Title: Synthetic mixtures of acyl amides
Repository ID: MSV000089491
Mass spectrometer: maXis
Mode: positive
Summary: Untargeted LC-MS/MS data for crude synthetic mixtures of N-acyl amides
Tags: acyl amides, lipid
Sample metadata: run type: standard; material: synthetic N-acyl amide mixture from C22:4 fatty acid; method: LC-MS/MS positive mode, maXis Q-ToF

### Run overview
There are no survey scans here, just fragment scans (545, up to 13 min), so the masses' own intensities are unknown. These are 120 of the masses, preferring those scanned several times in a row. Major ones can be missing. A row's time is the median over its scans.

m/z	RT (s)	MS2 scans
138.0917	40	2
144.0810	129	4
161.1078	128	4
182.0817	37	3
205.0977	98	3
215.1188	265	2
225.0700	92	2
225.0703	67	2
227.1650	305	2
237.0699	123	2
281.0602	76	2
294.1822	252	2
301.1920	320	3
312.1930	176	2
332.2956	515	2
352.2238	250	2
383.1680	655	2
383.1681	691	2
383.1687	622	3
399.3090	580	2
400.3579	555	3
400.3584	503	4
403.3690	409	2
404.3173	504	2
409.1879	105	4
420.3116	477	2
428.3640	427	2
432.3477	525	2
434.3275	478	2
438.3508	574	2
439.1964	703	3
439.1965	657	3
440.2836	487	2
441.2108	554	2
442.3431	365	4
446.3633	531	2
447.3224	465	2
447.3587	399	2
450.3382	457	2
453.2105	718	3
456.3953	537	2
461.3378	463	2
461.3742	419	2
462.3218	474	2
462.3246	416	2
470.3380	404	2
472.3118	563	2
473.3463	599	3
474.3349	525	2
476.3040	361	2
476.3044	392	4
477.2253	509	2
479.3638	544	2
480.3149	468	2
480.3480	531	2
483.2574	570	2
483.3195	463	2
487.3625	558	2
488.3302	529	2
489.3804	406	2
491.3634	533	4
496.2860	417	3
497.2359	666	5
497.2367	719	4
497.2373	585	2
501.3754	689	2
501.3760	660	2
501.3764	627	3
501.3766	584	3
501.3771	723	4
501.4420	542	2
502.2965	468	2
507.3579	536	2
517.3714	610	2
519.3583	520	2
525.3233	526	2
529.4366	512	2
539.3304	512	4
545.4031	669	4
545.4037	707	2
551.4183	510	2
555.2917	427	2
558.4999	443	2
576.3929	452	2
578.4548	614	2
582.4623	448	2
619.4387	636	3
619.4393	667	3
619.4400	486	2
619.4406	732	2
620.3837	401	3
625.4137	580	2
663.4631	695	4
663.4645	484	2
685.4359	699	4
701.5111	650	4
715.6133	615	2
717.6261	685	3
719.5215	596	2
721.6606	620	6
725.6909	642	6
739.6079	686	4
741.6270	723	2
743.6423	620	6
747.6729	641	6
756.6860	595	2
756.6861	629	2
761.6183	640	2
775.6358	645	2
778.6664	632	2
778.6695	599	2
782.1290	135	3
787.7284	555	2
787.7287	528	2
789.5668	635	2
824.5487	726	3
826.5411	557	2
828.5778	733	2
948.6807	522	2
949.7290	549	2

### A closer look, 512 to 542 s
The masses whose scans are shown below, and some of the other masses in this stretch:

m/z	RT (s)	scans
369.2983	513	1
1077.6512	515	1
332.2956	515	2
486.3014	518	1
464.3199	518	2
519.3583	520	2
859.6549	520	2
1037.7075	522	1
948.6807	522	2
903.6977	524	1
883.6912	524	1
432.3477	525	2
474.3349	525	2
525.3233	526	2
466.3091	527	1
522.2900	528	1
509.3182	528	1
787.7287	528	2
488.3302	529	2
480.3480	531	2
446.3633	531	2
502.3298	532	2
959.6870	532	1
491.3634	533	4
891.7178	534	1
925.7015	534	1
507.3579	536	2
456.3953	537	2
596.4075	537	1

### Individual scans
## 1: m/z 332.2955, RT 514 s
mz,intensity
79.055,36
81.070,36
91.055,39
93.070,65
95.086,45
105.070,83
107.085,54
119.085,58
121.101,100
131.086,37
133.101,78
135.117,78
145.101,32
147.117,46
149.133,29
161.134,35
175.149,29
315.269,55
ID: The ion is C22H38NO+. Estimated probability 1.00.
Peak formulas, by exact mass:
79.055 C6H7+
81.070 C6H9+
91.055 C7H7+
93.070 C7H9+
95.086 C7H11+
105.070 C8H9+
107.085 C8H11+
119.085 C9H11+
121.101 C9H13+
131.086 C10H11+
133.101 C10H13+
135.117 C10H15+
145.101 C11H13+
147.117 C11H15+
149.133 C11H17+
161.134 C12H17+
175.149 C13H19+
315.269 C22H35O+ loss of NH3

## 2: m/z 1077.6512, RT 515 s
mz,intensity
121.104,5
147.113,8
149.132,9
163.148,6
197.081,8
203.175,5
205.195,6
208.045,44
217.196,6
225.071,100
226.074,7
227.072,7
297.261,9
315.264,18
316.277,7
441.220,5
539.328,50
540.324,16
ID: Small ions: 163.148 C12H19+, 149.132 C11H17+, 147.113 C6H15N2O2+.

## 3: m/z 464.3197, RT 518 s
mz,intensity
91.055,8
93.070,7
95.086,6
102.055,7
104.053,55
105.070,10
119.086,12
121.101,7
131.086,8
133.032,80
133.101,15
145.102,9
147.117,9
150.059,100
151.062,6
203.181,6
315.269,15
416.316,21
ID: C27H46NO3S+; most likely C27H45NO3S as [M+H]+. No structure assigned. Estimated probability 0.98. Class: Carboxylic acids and derivatives.
Peak formulas, by exact mass:
91.055 C7H7+
93.070 C7H9+
95.086 C7H11+
102.055 C4H8NO2+
104.053 C4H10NS+
105.070 C8H9+
119.086 C9H11+
121.101 C9H13+
131.086 C10H11+
133.032 C5H9O2S+
133.101 C10H13+
145.102 C11H13+
147.117 C11H15+
150.059 C5H12NO2S+
315.269 C22H35O+
416.316 C26H42NO3+ loss of CH4S

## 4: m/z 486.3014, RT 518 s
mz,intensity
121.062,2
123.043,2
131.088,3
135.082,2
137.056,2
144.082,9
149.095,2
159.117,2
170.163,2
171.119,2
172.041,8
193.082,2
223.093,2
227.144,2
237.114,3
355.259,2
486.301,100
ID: Elutes with scan 3, and the two masses fit one molecule, C27H45NO3S, as [M+H]+ there and [M+Na]+ here. So this ion is probably C27H45NNaO3S+.
Peak formulas, by exact mass:
121.062 C6H10NaO+
144.082 C10H10N+
159.117 C12H15+
486.301 C27H45NNaO3S+ precursor

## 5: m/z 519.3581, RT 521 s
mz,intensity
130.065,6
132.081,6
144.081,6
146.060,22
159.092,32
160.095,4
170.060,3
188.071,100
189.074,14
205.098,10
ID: Ion formula probably C33H47N2O3+. Estimated probability 0.88. Class: Carboxylic acids and derivatives.
Peak formulas, by exact mass:
130.065 C9H8N+
132.081 C9H10N+
144.081 C10H10N+
146.060 C9H8NO+
159.092 C10H11N2+
188.071 C11H10NO2+
205.098 C11H13N2O2+

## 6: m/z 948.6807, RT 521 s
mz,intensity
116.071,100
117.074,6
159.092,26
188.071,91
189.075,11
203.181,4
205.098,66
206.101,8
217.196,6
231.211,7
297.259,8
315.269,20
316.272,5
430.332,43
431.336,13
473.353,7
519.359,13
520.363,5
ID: Small ions: 159.092 C10H11N2+, 116.071 C5H10NO2+.

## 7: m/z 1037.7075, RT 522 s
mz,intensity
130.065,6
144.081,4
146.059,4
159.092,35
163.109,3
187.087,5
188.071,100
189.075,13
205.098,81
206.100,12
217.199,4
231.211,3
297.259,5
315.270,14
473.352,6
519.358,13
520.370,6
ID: Ion formula probably C66H93N4O6+. This ion alone may not settle the call. Estimated probability 0.58.
Peak formulas, by exact mass:
130.065 C9H8N+
144.081 C10H10N+
159.092 C10H11N2+
187.087 C11H11N2O+
188.071 C11H10NO2+
205.098 C11H13N2O2+
297.259 C22H33+
315.270 C22H35O+
473.352 C32H45N2O+

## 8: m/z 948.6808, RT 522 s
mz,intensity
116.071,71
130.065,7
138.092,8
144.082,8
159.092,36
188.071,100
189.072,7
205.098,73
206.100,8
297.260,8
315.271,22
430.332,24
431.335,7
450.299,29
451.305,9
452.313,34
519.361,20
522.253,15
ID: Small ions: 159.092 C10H11N2+, 138.092 C8H12NO+, 116.071 C5H10NO2+.

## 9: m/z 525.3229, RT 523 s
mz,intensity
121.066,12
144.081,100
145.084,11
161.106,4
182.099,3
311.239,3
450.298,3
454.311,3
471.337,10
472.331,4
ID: Small ions: 144.081 C10H10N+, 121.066 C8H9O+.

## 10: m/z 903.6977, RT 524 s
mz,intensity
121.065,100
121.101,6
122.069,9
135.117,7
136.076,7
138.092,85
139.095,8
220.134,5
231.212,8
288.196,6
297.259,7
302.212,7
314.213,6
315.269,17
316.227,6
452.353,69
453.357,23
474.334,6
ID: C60H91N2O4+; most likely C30H45NO2 as [2M+H]+. No structure assigned. Estimated probability 0.81. Class: Phenols. This ion alone may not settle the call.
Peak formulas, by exact mass:
121.065 C8H9O+
121.101 C9H13+
135.117 C10H15+
136.076 C8H10NO+
138.092 C8H12NO+
220.134 C13H18NO2+
231.212 C17H27+
288.196 C18H26NO2+
297.259 C22H33+
302.212 C19H28NO2+
314.213 C20H28NO2+
315.269 C22H35O+
316.227 C20H30NO2+
452.353 C30H46NO2+

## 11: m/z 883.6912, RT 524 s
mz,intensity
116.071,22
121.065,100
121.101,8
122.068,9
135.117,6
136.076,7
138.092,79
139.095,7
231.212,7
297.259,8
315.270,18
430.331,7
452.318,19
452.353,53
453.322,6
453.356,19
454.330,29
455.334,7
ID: Small ions: 138.092 C8H12NO+, 136.076 C8H10NO+, 135.117 C10H15+, 121.101 C9H13+, 121.065 C8H9O+, 116.071 C5H10NO2+.

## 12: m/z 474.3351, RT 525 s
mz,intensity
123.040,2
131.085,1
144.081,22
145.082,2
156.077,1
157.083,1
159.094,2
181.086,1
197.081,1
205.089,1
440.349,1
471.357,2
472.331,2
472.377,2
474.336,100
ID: Appears at about the same time as scan 10, and the two masses fit one molecule, C30H45NO2, as [2M+H]+ there and [M+Na]+ here. Tentatively the lipid FA 22:4 amide of tyramine (C30H45NO2, [M+Na]+). This ion alone may not settle the call. Estimated probability 0.55.
Peak formulas, by exact mass:
131.085 C10H11+
144.081 C10H10N+

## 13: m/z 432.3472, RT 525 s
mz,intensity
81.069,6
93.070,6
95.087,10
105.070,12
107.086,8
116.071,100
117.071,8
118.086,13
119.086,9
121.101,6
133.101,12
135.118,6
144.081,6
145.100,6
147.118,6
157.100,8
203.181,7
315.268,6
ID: C27H45NO3, [M+H]+: FA 22:4 amide of valine or an isomer (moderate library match). Belongs to N-acyl amide.
Peak formulas, by exact mass:
93.070 C7H9+
105.070 C8H9+
107.086 C8H11+
116.071 C5H10NO2+
118.086 C5H12NO2+
119.086 C9H11+
121.101 C9H13+
133.101 C10H13+
135.118 C10H15+
147.118 C11H15+
315.268 C22H35O+

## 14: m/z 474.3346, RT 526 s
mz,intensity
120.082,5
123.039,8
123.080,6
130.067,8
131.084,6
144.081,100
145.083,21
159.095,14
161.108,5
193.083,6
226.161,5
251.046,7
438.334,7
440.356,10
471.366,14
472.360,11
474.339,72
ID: Elutes with scan 10, and together they fit one molecule, C30H45NO2, as [2M+H]+ there and [M+Na]+ here. Without that clue: Small ions: 161.108 C10H13N2+, 144.081 C10H10N+.

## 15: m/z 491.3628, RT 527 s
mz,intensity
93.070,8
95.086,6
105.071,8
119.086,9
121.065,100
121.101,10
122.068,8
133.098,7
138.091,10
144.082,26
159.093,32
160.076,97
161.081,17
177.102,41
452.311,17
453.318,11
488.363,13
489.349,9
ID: C32H47N2O2+; most likely C32H46N2O2 as [M+H]+. No structure assigned. Estimated probability 0.89. Class: Indoles and derivatives. This scan alone may not settle the call.
Peak formulas, by exact mass:
93.070 C7H9+
95.086 C7H11+
119.086 C9H11+
121.065 C8H9O+
121.101 C9H13+
133.098 C5H13N2O2+
138.091 C8H12NO+
159.093 C10H11N2+
160.076 C10H10NO+
177.102 C10H13N2O+

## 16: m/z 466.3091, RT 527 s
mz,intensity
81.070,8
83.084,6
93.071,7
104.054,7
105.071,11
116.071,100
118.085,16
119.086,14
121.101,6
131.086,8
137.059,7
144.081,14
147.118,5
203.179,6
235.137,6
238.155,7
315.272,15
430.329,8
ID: Small ions: 147.118 C11H15+, 144.081 C10H10N+, 131.086 C10H11+, 121.101 C9H13+, 119.086 C9H11+, 116.071 C5H10NO2+, 81.070 C6H9+.

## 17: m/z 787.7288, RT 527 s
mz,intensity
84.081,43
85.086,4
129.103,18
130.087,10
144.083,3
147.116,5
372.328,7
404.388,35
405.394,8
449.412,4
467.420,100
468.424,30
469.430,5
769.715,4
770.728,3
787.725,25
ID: Small ions: 130.087 C6H12NO2+, 129.103 C6H13N2O+, 84.081 C5H10N+.

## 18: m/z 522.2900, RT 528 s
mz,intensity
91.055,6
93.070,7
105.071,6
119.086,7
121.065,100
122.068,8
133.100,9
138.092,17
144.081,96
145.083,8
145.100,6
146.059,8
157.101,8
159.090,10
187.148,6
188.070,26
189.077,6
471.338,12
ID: Small ions: 157.101 C12H13+, 144.081 C10H10N+, 138.092 C8H12NO+, 119.086 C9H11+, 93.070 C7H9+.

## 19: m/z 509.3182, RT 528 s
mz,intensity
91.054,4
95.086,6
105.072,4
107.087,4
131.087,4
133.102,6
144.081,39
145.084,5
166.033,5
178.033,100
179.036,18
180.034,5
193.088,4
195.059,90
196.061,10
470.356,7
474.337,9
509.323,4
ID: Small ions: 144.081 C10H10N+, 133.102 C10H13+, 95.086 C7H11+.

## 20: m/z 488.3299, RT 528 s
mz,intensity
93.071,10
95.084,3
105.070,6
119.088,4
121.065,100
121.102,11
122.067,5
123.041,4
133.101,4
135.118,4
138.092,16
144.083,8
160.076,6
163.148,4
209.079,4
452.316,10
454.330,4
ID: Small ions: 138.092 C8H12NO+, 121.102 C9H13+, 121.065 C8H9O+, 105.070 C8H9+, 93.071 C7H9+.

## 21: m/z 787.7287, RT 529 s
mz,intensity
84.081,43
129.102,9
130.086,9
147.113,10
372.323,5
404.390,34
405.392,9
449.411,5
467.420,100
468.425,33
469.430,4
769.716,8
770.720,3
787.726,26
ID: Small ions: 147.113 C6H15N2O2+, 84.081 C5H10N+.

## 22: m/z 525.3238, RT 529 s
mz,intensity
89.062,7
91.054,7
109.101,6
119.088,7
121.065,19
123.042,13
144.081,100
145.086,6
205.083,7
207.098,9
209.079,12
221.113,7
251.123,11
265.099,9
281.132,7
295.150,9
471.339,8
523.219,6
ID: Small ions: 144.081 C10H10N+, 121.065 C8H9O+, 109.101 C8H13+, 91.054 C7H7+.

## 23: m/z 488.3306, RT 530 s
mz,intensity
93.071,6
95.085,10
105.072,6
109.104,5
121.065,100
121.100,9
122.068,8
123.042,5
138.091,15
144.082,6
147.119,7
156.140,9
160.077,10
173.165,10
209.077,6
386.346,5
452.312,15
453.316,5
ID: Small ions: 144.082 C10H10N+, 121.065 C8H9O+, 95.085 C7H11+, 93.071 C7H9+.

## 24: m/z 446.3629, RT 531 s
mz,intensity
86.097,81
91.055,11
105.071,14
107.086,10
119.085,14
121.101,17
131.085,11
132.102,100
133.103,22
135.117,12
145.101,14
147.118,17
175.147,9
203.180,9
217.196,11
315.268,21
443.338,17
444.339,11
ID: C28H47NO3, seen as [M+H]+: FA 22:4 amide of leucine. (N-acyl amide).
Peak formulas, by exact mass:
86.097 C5H12N+
91.055 C7H7+
105.071 C8H9+
107.086 C8H11+
119.085 C9H11+
121.101 C9H13+
131.085 C10H11+
132.102 C6H14NO2+
135.117 C10H15+
145.101 C11H13+
147.118 C11H15+
203.180 C15H23+
217.196 C16H25+
315.268 C22H35O+

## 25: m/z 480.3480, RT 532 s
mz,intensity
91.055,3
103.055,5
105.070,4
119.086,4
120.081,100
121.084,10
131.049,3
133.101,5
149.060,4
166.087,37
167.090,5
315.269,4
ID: C31H46NO3+; most likely C31H45NO3 as [M+H]+. No structure assigned. Estimated probability 0.99. Class: Carboxylic acids and derivatives.
Peak formulas, by exact mass:
103.055 C8H7+
105.070 C8H9+
120.081 C8H10N+
133.101 C10H13+
149.060 C9H9O2+
166.087 C9H12NO2+

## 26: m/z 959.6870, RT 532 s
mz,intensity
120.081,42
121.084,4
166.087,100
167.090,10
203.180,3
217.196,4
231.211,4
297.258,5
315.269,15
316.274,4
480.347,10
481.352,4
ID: Comes out with scan 25, and together they fit one molecule, C31H45NO3, as [M+H]+ there and [2M+H]+ here. Probably FA 22:4 amide of phenylalanine, C31H45NO3, as [2M+H]+. This ion alone may not settle the call. Estimated probability 0.74.
Peak formulas, by exact mass:
120.081 C8H10N+
166.087 C9H12NO2+
217.196 C16H25+
297.258 C22H33+
315.269 C22H35O+
480.347 C31H46NO3+

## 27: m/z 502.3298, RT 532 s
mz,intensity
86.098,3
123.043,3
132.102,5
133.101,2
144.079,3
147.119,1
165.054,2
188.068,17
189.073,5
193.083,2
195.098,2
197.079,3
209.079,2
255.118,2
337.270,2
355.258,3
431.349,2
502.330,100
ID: Comes out with scan 25, and the two masses fit one molecule, C31H45NO3, as [M+H]+ there and [M+Na]+ here. The ion is then C31H45NNaO3+.
Peak formulas, by exact mass:
132.102 C6H14NO2+
133.101 C10H13+
144.079 C8H11NNa+
165.054 C9H9O3+
188.068 C9H11NNaO2+
193.083 C9H14NaO3+
255.118 C20H15+
502.330 C31H45NNaO3+ precursor

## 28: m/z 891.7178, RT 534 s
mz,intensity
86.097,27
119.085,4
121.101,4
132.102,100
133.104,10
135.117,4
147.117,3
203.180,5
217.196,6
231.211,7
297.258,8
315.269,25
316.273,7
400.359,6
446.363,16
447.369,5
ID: Elutes with scan 24, and together they fit one molecule, C28H47NO3, as [M+H]+ there and [2M+H]+ here. Without that clue: Small ions: 132.102 C6H14NO2+, 86.097 C5H12N+.

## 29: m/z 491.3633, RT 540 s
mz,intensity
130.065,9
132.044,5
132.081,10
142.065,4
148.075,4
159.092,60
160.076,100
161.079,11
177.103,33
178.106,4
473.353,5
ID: C32H47N2O2+; most likely C32H46N2O2 as [M+H]+. No structure assigned. Estimated probability 0.96. Class: Indoles and derivatives.
Peak formulas, by exact mass:
130.065 C9H8N+
132.044 C8H6NO+
132.081 C9H10N+
148.075 C9H10NO+
159.092 C10H11N2+
160.076 C10H10NO+
177.103 C10H13N2O+
473.353 C32H45N2O+ loss of H2O

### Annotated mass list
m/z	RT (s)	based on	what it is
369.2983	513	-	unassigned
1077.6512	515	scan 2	unassigned
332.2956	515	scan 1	C22H38NO+
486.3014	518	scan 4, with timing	probably [M+Na]+ of the molecule that gives 464.3199 (C27H45NO3S)
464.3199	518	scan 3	probably C27H45NO3S [M+H]+
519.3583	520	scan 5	tentatively C33H47N2O3+
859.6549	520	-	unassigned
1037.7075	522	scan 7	tentatively C66H93N4O6+
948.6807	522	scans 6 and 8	unassigned
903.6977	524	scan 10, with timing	probably [2M+H]+ of the molecule that gives 474.3349 (tentatively FA 22:4 amide of tyramine)
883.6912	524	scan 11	unassigned
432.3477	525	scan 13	tentatively FA 22:4 amide of valine or an isomer, C27H45NO3 [M+H]+
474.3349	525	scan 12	tentatively FA 22:4 amide of tyramine, C30H45NO2 [M+Na]+
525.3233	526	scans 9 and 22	unassigned
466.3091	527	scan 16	unassigned
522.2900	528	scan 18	unassigned
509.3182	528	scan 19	unassigned
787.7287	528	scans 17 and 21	unassigned
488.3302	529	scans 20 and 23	unassigned
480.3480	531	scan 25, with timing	probably [M+H]+ of the molecule that gives 959.6870 (likely FA 22:4 amide of phenylalanine)
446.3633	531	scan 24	putatively FA 22:4 amide of leucine, C28H47NO3 [M+H]+
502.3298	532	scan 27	probably C31H45NO3 [M+Na]+
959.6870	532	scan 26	likely FA 22:4 amide of phenylalanine, C31H45NO3 [2M+H]+
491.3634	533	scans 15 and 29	probably C32H46N2O2 [M+H]+
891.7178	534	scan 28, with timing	probably [2M+H]+ of the molecule that gives 446.3633 (putatively FA 22:4 amide of leucine)
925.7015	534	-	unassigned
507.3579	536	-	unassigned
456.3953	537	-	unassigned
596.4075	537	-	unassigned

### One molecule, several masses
- At 518 s, 2 masses probably come from one molecule, C27H45NO3S: 464.3199 [M+H]+ and 486.3014 [M+Na]+.
- At 525 s, 2 masses probably come from one molecule, tentatively FA 22:4 amide of tyramine (C30H45NO2): 474.3349 [M+Na]+ and 903.6977 [2M+H]+.
- At 531 s, 2 masses probably come from one molecule, putatively FA 22:4 amide of leucine (C28H47NO3): 446.3633 [M+H]+ and 891.7178 [2M+H]+.
- At 532 s, 2 masses probably come from one molecule, likely FA 22:4 amide of phenylalanine (C31H45NO3): 959.6870 [2M+H]+ and 480.3480 [M+H]+.